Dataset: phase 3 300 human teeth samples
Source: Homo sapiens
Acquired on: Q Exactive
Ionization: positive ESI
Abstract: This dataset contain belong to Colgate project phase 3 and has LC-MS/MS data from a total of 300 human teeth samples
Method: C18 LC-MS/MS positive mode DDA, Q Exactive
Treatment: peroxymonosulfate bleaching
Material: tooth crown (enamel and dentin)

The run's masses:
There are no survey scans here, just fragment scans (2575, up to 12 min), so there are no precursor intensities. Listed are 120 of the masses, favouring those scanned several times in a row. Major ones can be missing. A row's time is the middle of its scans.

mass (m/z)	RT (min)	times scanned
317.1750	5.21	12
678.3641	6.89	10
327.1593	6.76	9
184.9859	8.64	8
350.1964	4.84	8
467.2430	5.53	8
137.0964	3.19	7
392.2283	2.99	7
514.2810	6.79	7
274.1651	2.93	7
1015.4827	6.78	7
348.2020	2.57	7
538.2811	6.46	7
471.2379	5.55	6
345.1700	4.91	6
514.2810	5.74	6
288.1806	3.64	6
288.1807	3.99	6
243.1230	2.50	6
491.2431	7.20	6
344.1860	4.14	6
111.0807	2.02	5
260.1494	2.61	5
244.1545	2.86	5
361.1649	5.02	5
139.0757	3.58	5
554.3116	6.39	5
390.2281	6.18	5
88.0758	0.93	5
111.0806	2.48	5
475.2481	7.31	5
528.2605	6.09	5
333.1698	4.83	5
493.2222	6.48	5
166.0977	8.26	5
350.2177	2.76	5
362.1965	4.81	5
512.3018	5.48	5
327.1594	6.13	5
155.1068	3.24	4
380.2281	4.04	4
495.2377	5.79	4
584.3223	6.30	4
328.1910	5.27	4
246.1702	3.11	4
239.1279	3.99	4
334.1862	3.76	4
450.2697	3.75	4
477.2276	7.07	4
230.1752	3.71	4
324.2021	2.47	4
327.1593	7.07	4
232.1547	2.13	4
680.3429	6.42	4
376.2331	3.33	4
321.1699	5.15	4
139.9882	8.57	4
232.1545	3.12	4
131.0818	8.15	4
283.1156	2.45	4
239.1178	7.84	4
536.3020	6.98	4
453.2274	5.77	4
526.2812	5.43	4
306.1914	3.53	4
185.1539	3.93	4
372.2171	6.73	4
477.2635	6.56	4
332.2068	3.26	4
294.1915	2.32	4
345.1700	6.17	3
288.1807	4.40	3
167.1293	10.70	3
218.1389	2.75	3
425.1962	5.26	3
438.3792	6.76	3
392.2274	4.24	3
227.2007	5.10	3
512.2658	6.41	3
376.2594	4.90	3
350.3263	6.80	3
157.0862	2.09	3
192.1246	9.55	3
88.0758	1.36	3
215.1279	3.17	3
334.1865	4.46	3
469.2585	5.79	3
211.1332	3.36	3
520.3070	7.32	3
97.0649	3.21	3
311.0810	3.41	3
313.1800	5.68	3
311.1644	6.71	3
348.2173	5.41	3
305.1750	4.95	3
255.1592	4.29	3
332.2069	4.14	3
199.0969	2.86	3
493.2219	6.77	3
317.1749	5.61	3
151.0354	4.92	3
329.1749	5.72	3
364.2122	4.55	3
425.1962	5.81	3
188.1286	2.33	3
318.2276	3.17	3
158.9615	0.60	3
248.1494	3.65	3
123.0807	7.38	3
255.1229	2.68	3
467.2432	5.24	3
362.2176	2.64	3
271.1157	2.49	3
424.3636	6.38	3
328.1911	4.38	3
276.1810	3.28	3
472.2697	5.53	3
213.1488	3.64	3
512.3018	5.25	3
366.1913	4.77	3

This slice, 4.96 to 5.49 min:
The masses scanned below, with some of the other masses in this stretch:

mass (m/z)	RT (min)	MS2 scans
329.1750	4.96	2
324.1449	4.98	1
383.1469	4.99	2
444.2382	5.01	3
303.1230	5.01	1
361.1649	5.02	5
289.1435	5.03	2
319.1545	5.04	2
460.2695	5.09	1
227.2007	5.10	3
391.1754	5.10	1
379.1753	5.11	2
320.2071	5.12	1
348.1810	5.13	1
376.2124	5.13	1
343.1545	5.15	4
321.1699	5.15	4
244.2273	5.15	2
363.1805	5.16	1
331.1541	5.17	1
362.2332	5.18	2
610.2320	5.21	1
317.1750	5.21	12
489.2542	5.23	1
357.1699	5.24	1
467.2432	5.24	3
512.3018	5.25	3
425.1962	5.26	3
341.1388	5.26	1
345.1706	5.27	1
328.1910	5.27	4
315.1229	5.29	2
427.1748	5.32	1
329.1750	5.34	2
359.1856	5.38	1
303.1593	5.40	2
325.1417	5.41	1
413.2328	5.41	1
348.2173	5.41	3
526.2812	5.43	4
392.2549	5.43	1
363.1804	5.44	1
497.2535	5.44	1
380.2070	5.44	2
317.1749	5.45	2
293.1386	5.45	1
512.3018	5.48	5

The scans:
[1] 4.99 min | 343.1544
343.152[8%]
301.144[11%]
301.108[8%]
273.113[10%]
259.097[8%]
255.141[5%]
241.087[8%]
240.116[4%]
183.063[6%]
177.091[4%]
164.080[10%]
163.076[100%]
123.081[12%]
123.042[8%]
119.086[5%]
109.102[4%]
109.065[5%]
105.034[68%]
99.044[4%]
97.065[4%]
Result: Composition C20H23O5+; not identified further.
Peak formulas, by exact mass: 343.152 = C20H23O5+ (precursor) | 301.144 = C18H21O4+ | 301.108 = C17H17O5+ | 273.113 = C16H17O4+ | 259.097 = C15H15O4+ | 241.087 = C15H13O3+ | 177.091 = C11H13O2+ | 163.076 = C10H11O2+ | 119.086 = C9H11+ | 109.102 = C8H13+ | 109.065 = C7H9O+ | 105.034 = C7H5O+ | 99.044 = C5H7O2+ | 97.065 = C6H9O+

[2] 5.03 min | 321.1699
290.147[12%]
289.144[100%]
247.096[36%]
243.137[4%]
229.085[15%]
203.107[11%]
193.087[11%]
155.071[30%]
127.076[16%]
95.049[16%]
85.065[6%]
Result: C18H25O5+; most likely C18H24O5 as [M+H]+. No structure assigned.
Peak formulas, by exact mass: 289.144 = C17H21O4+ | 247.096 = C14H15O4+ | 203.107 = C13H15O2+ | 193.087 = C11H13O3+ | 155.071 = C8H11O3+ | 127.076 = C7H11O2+ | 95.049 = C6H7O+ | 85.065 = C5H9O+

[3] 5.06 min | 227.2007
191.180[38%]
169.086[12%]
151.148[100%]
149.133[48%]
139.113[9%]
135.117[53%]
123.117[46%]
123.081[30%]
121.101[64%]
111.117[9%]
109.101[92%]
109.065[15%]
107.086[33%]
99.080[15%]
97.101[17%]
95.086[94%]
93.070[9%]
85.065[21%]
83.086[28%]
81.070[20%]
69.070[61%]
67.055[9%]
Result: Composition C14H27O2+; not identified further.
Peak formulas, by exact mass: 191.180 = C14H23+ | 151.148 = C11H19+ | 149.133 = C11H17+ | 139.113 = C9H15O+ | 123.117 = C9H15+ | 121.101 = C9H13+ | 111.117 = C8H15+ | 109.101 = C8H13+ | 109.065 = C7H9O+ | 107.086 = C8H11+ | 99.080 = C6H11O+ | 97.101 = C7H13+ | 95.086 = C7H11+ | 93.070 = C7H9+ | 85.065 = C5H9O+ | 83.086 = C6H11+ | 81.070 = C6H9+ | 69.070 = C5H9+ | 67.055 = C5H7+

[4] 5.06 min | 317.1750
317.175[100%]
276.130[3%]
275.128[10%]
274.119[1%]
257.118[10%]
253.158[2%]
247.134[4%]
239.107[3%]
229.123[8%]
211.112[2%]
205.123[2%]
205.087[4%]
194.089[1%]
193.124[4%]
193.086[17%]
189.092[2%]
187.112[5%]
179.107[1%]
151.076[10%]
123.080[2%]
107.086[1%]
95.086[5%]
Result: C19H25O4+; most likely C19H24O4 as [M+H]+. No structure assigned.
Peak formulas, by exact mass: 317.175 = C19H25O4+ (precursor) | 275.128 = C16H19O4+ | 257.118 = C16H17O3+ | 247.134 = C15H19O3+ | 239.107 = C16H15O2+ | 229.123 = C15H17O2+ | 211.112 = C15H15O+ | 205.123 = C13H17O2+ | 205.087 = C12H13O3+ | 193.124 = C12H17O2+ | 193.086 = C11H13O3+ | 189.092 = C12H13O2+ | 187.112 = C13H15O+ | 179.107 = C11H15O2+ | 151.076 = C9H11O2+ | 107.086 = C8H11+ | 95.086 = C7H11+

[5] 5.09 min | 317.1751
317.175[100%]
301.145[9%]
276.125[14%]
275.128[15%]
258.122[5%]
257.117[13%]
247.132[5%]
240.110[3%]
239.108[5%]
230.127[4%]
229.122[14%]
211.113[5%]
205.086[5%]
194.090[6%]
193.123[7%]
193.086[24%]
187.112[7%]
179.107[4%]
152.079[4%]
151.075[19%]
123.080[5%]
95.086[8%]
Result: C19H25O4+; most likely C19H24O4 as [M+H]+. No structure assigned.
Peak formulas, by exact mass: 317.175 = C19H25O4+ (precursor) | 301.145 = C18H21O4+ | 275.128 = C16H19O4+ | 257.117 = C16H17O3+ | 247.132 = C15H19O3+ | 239.108 = C16H15O2+ | 229.122 = C15H17O2+ | 211.113 = C15H15O+ | 205.086 = C12H13O3+ | 193.123 = C12H17O2+ | 193.086 = C11H13O3+ | 187.112 = C13H15O+ | 179.107 = C11H15O2+ | 151.075 = C9H11O2+ | 95.086 = C7H11+

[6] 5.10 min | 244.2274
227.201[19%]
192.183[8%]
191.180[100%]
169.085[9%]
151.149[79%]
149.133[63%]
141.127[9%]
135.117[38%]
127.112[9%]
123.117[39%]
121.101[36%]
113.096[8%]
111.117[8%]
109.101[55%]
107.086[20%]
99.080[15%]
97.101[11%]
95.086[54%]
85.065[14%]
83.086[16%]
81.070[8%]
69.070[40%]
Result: Composition C14H30NO2+; not identified further.
Peak formulas, by exact mass: 227.201 = C14H27O2+ | 191.180 = C14H23+ | 151.149 = C11H19+ | 149.133 = C11H17+ | 141.127 = C9H17O+ | 127.112 = C8H15O+ | 123.117 = C9H15+ | 121.101 = C9H13+ | 113.096 = C7H13O+ | 111.117 = C8H15+ | 109.101 = C8H13+ | 107.086 = C8H11+ | 99.080 = C6H11O+ | 97.101 = C7H13+ | 95.086 = C7H11+ | 85.065 = C5H9O+ | 83.086 = C6H11+ | 81.070 = C6H9+ | 69.070 = C5H9+

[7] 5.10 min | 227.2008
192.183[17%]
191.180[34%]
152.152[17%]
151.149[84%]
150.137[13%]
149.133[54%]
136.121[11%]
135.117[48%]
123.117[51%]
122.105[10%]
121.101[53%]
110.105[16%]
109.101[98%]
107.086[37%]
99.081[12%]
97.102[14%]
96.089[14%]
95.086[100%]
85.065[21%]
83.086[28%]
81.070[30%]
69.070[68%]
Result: C14H27O2+; most likely C14H26O2 as [M+H]+. No structure assigned.
Peak formulas, by exact mass: 191.180 = C14H23+ | 151.149 = C11H19+ | 149.133 = C11H17+ | 123.117 = C9H15+ | 121.101 = C9H13+ | 109.101 = C8H13+ | 107.086 = C8H11+ | 99.081 = C6H11O+ | 97.102 = C7H13+ | 95.086 = C7H11+ | 85.065 = C5H9O+ | 83.086 = C6H11+ | 81.070 = C6H9+ | 69.070 = C5H9+

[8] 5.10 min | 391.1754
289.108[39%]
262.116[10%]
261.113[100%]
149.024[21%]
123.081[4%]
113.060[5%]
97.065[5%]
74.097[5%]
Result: C21H27O7+; most likely C21H26O7 as [M+H]+. No structure assigned.
Peak formulas, by exact mass: 289.108 = C16H17O5+ | 261.113 = C15H17O4+ | 149.024 = C8H5O3+ | 113.060 = C6H9O2+ | 97.065 = C6H9O+

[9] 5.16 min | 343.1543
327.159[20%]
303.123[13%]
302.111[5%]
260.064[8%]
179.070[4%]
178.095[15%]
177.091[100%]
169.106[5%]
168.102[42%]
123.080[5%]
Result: Composition C20H23O5+; not identified further.
Peak formulas, by exact mass: 303.123 = C17H19O5+ | 179.070 = C10H11O3+ | 177.091 = C11H13O2+

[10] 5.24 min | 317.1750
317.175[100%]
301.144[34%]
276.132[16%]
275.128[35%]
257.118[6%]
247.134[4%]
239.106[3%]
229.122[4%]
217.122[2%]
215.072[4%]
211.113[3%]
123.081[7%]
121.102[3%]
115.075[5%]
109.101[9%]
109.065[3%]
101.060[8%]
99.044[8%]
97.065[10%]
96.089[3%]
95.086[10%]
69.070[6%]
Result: C19H25O4+; most likely C19H24O4 as [M+H]+. No structure assigned.
Peak formulas, by exact mass: 317.175 = C19H25O4+ (precursor) | 301.144 = C18H21O4+ | 275.128 = C16H19O4+ | 257.118 = C16H17O3+ | 247.134 = C15H19O3+ | 239.106 = C16H15O2+ | 229.122 = C15H17O2+ | 217.122 = C14H17O2+ | 215.072 = C13H11O3+ | 211.113 = C15H15O+ | 121.102 = C9H13+ | 115.075 = C6H11O2+ | 109.101 = C8H13+ | 109.065 = C7H9O+ | 101.060 = C5H9O2+ | 99.044 = C5H7O2+ | 97.065 = C6H9O+ | 95.086 = C7H11+ | 69.070 = C5H9+

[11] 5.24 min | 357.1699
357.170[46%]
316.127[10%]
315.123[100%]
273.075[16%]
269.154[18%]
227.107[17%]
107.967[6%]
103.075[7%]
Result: Tentative composition C21H25O5+.
Peak formulas, by exact mass: 357.170 = C21H25O5+ (precursor) | 315.123 = C18H19O5+ | 273.075 = C15H13O5+ | 269.154 = C18H21O2+ | 227.107 = C15H15O2+ | 103.075 = C5H11O2+

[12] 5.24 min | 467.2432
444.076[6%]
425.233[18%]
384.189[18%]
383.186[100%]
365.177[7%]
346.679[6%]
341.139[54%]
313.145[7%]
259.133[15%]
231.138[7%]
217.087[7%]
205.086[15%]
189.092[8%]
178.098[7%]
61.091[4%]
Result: Composition C28H35O6+; not identified further.
Peak formulas, by exact mass: 425.233 = C26H33O5+ | 383.186 = C23H27O5+ | 341.139 = C20H21O5+ | 313.145 = C19H21O4+ | 259.133 = C16H19O3+ | 231.138 = C15H19O2+ | 217.087 = C13H13O3+ | 205.086 = C12H13O3+ | 189.092 = C12H13O2+

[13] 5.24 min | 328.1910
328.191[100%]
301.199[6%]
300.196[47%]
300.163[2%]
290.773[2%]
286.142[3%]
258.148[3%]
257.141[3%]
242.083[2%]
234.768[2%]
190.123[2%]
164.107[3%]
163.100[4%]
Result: Composition C20H26NO3+; not identified further.
Peak formulas, by exact mass: 328.191 = C20H26NO3+ (precursor) | 300.196 = C19H26NO2+ | 258.148 = C16H20NO2+ | 190.123 = C12H16NO+ | 164.107 = C10H14NO+

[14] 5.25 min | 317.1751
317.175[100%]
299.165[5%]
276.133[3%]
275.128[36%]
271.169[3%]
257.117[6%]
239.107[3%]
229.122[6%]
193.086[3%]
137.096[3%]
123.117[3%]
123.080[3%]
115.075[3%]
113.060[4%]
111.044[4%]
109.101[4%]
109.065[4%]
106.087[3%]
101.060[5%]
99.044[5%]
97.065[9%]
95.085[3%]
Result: Composition C19H25O4+; not identified further.
Peak formulas, by exact mass: 317.175 = C19H25O4+ (precursor) | 299.165 = C19H23O3+ | 275.128 = C16H19O4+ | 271.169 = C18H23O2+ | 239.107 = C16H15O2+ | 229.122 = C15H17O2+ | 193.086 = C11H13O3+ | 137.096 = C9H13O+ | 123.117 = C9H15+ | 115.075 = C6H11O2+ | 113.060 = C6H9O2+ | 111.044 = C6H7O2+ | 109.101 = C8H13+ | 109.065 = C7H9O+ | 101.060 = C5H9O2+ | 99.044 = C5H7O2+ | 97.065 = C6H9O+ | 95.085 = C7H11+

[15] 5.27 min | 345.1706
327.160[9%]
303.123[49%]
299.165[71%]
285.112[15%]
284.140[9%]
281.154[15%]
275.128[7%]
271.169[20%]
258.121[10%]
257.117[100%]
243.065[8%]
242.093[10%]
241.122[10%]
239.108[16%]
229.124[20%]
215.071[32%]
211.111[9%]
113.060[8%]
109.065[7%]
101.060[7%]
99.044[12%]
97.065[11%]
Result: Composition C20H25O5+; not identified further.
Peak formulas, by exact mass: 327.160 = C20H23O4+ | 303.123 = C17H19O5+ | 299.165 = C19H23O3+ | 285.112 = C17H17O4+ | 281.154 = C19H21O2+ | 275.128 = C16H19O4+ | 271.169 = C18H23O2+ | 257.117 = C16H17O3+ | 243.065 = C14H11O4+ | 239.108 = C16H15O2+ | 229.124 = C15H17O2+ | 215.071 = C13H11O3+ | 211.111 = C15H15O+ | 113.060 = C6H9O2+ | 109.065 = C7H9O+ | 101.060 = C5H9O2+ | 99.044 = C5H7O2+ | 97.065 = C6H9O+

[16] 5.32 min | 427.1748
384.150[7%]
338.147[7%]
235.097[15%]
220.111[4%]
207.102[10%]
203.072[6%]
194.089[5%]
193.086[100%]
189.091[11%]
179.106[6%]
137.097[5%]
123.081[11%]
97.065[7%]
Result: By mass alone: 137.097 C9H13O+, 97.065 C6H9O+. No formula scored well. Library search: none.

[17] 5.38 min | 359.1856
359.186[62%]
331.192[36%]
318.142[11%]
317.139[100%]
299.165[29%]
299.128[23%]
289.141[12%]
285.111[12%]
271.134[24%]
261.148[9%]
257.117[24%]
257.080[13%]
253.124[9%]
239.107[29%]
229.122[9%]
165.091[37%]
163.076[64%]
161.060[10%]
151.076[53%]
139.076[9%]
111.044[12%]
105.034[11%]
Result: C21H27O5+; most likely C21H26O5 as [M+H]+. No structure assigned.
Peak formulas, by exact mass: 359.186 = C21H27O5+ (precursor) | 331.192 = C20H27O4+ | 317.139 = C18H21O5+ | 299.165 = C19H23O3+ | 299.128 = C18H19O4+ | 271.134 = C17H19O3+ | 257.117 = C16H17O3+ | 253.124 = C17H17O2+ | 239.107 = C16H15O2+ | 229.122 = C15H17O2+ | 165.091 = C10H13O2+ | 163.076 = C10H11O2+ | 161.060 = C10H9O2+ | 151.076 = C9H11O2+ | 139.076 = C8H11O2+ | 111.044 = C6H7O2+ | 105.034 = C7H5O+

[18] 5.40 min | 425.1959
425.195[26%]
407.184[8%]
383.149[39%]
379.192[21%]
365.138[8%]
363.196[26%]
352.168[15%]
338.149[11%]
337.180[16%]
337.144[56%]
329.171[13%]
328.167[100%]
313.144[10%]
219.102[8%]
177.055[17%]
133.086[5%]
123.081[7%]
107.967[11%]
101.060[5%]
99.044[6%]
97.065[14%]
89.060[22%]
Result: The ion is best explained as C25H29O6+.
Peak formulas, by exact mass: 425.195 = C25H29O6+ (precursor) | 383.149 = C22H23O6+ | 379.192 = C24H27O4+ | 365.138 = C22H21O5+ | 363.196 = C24H27O3+ | 352.168 = C22H24O4+• | 337.180 = C22H25O3+ | 337.144 = C21H21O4+ | 328.167 = C20H24O4+• | 313.144 = C19H21O4+ | 219.102 = C13H15O3+ | 177.055 = C10H9O3+ | 101.060 = C5H9O2+ | 99.044 = C5H7O2+ | 97.065 = C6H9O+

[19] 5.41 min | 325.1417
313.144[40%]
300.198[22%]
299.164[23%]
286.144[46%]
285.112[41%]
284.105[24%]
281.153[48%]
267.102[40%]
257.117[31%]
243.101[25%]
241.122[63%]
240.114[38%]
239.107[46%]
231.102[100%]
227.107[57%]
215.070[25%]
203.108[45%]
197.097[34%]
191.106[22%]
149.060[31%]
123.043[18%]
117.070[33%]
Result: Composition C18H22NaO4+; not identified further. Another ion of the same compound would help confirm this.
Peak formulas, by exact mass: 257.117 = C16H17O3+ | 241.122 = C16H17O2+ | 240.114 = C16H16O2+• | 239.107 = C16H15O2+ | 231.102 = C14H15O3+ | 227.107 = C15H15O2+ | 203.108 = C13H15O2+ | 197.097 = C14H13O+ | 191.106 = C12H15O2+ | 149.060 = C9H9O2+ | 123.043 = C5H8NaO2+ | 117.070 = C9H9+

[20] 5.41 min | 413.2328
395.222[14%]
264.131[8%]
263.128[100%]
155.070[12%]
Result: Composition C25H33O5+; not identified further.
Peak formulas, by exact mass: 395.222 = C25H31O4+ | 263.128 = C15H19O4+ | 155.070 = C8H11O3+

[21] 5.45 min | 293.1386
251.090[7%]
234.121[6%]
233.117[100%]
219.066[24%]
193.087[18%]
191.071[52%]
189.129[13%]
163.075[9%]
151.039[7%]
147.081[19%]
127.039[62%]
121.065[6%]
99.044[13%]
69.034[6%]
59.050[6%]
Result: Tentative composition C16H21O5+.
Peak formulas, by exact mass: 233.117 = C14H17O3+ | 219.066 = C12H11O4+ | 193.087 = C11H13O3+ | 191.071 = C11H11O3+ | 189.129 = C13H17O+ | 163.075 = C10H11O2+ | 151.039 = C8H7O3+ | 147.081 = C10H11O+ | 127.039 = C6H7O3+ | 121.065 = C8H9O+ | 99.044 = C5H7O2+ | 69.034 = C4H5O+ | 59.050 = C3H7O+

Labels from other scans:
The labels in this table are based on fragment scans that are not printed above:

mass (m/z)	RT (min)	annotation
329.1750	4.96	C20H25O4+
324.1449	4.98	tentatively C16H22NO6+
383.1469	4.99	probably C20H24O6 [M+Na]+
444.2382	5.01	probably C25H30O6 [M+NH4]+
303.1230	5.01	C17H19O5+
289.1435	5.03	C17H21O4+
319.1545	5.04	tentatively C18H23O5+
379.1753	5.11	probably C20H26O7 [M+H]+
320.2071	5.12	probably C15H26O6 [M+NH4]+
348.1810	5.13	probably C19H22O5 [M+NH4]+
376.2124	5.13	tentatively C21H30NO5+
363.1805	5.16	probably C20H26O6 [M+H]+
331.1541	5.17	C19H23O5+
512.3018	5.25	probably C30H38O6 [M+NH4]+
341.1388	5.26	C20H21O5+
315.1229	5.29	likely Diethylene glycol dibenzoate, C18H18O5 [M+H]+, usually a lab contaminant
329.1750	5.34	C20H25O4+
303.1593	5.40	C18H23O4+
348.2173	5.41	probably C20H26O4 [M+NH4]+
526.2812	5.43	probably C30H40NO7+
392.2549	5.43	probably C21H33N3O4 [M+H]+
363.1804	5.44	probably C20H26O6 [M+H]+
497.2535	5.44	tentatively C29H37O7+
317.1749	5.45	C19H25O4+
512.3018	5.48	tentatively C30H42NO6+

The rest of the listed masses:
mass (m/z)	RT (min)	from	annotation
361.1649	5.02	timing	probably [M+H]+ of the molecule that gives 383.1469 (C20H24O6)
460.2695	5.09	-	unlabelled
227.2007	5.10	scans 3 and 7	probably C14H26O2 [M+H]+
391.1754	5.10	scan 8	probably C21H26O7 [M+H]+
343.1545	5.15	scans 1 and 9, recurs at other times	C20H23O5+ (perhaps background, or a peak's tail)
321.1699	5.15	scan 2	probably C18H24O5 [M+H]+
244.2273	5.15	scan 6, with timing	probably [M+NH4]+ of the molecule that gives 227.2007 (C14H26O2)
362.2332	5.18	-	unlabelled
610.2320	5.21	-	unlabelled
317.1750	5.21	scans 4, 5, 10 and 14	probably C19H24O4 [M+H]+
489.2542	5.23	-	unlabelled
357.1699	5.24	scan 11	tentatively C21H25O5+
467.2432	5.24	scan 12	C28H35O6+
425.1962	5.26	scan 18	C25H29O6+
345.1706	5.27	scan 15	C20H25O5+
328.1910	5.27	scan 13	C20H26NO3+
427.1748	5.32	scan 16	unlabelled
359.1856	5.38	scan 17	probably C21H26O5 [M+H]+
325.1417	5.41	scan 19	probably C18H22NaO4+
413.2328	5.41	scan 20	C25H33O5+
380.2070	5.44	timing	probably [M+NH4]+ of the molecule that gives 363.1804 (C20H26O6)
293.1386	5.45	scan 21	tentatively C16H21O5+

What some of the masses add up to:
- At 4.99 min, 2 masses probably come from one molecule, C20H24O6: 383.1469 [M+Na]+ and 361.1649 [M+H]+.
- At 5.10 min, 2 masses probably come from one molecule, C14H26O2: 227.2007 [M+H]+ and 244.2273 [M+NH4]+.
- At 5.44 min, 2 masses probably come from one molecule, C20H26O6: 363.1804 [M+H]+ and 380.2070 [M+NH4]+.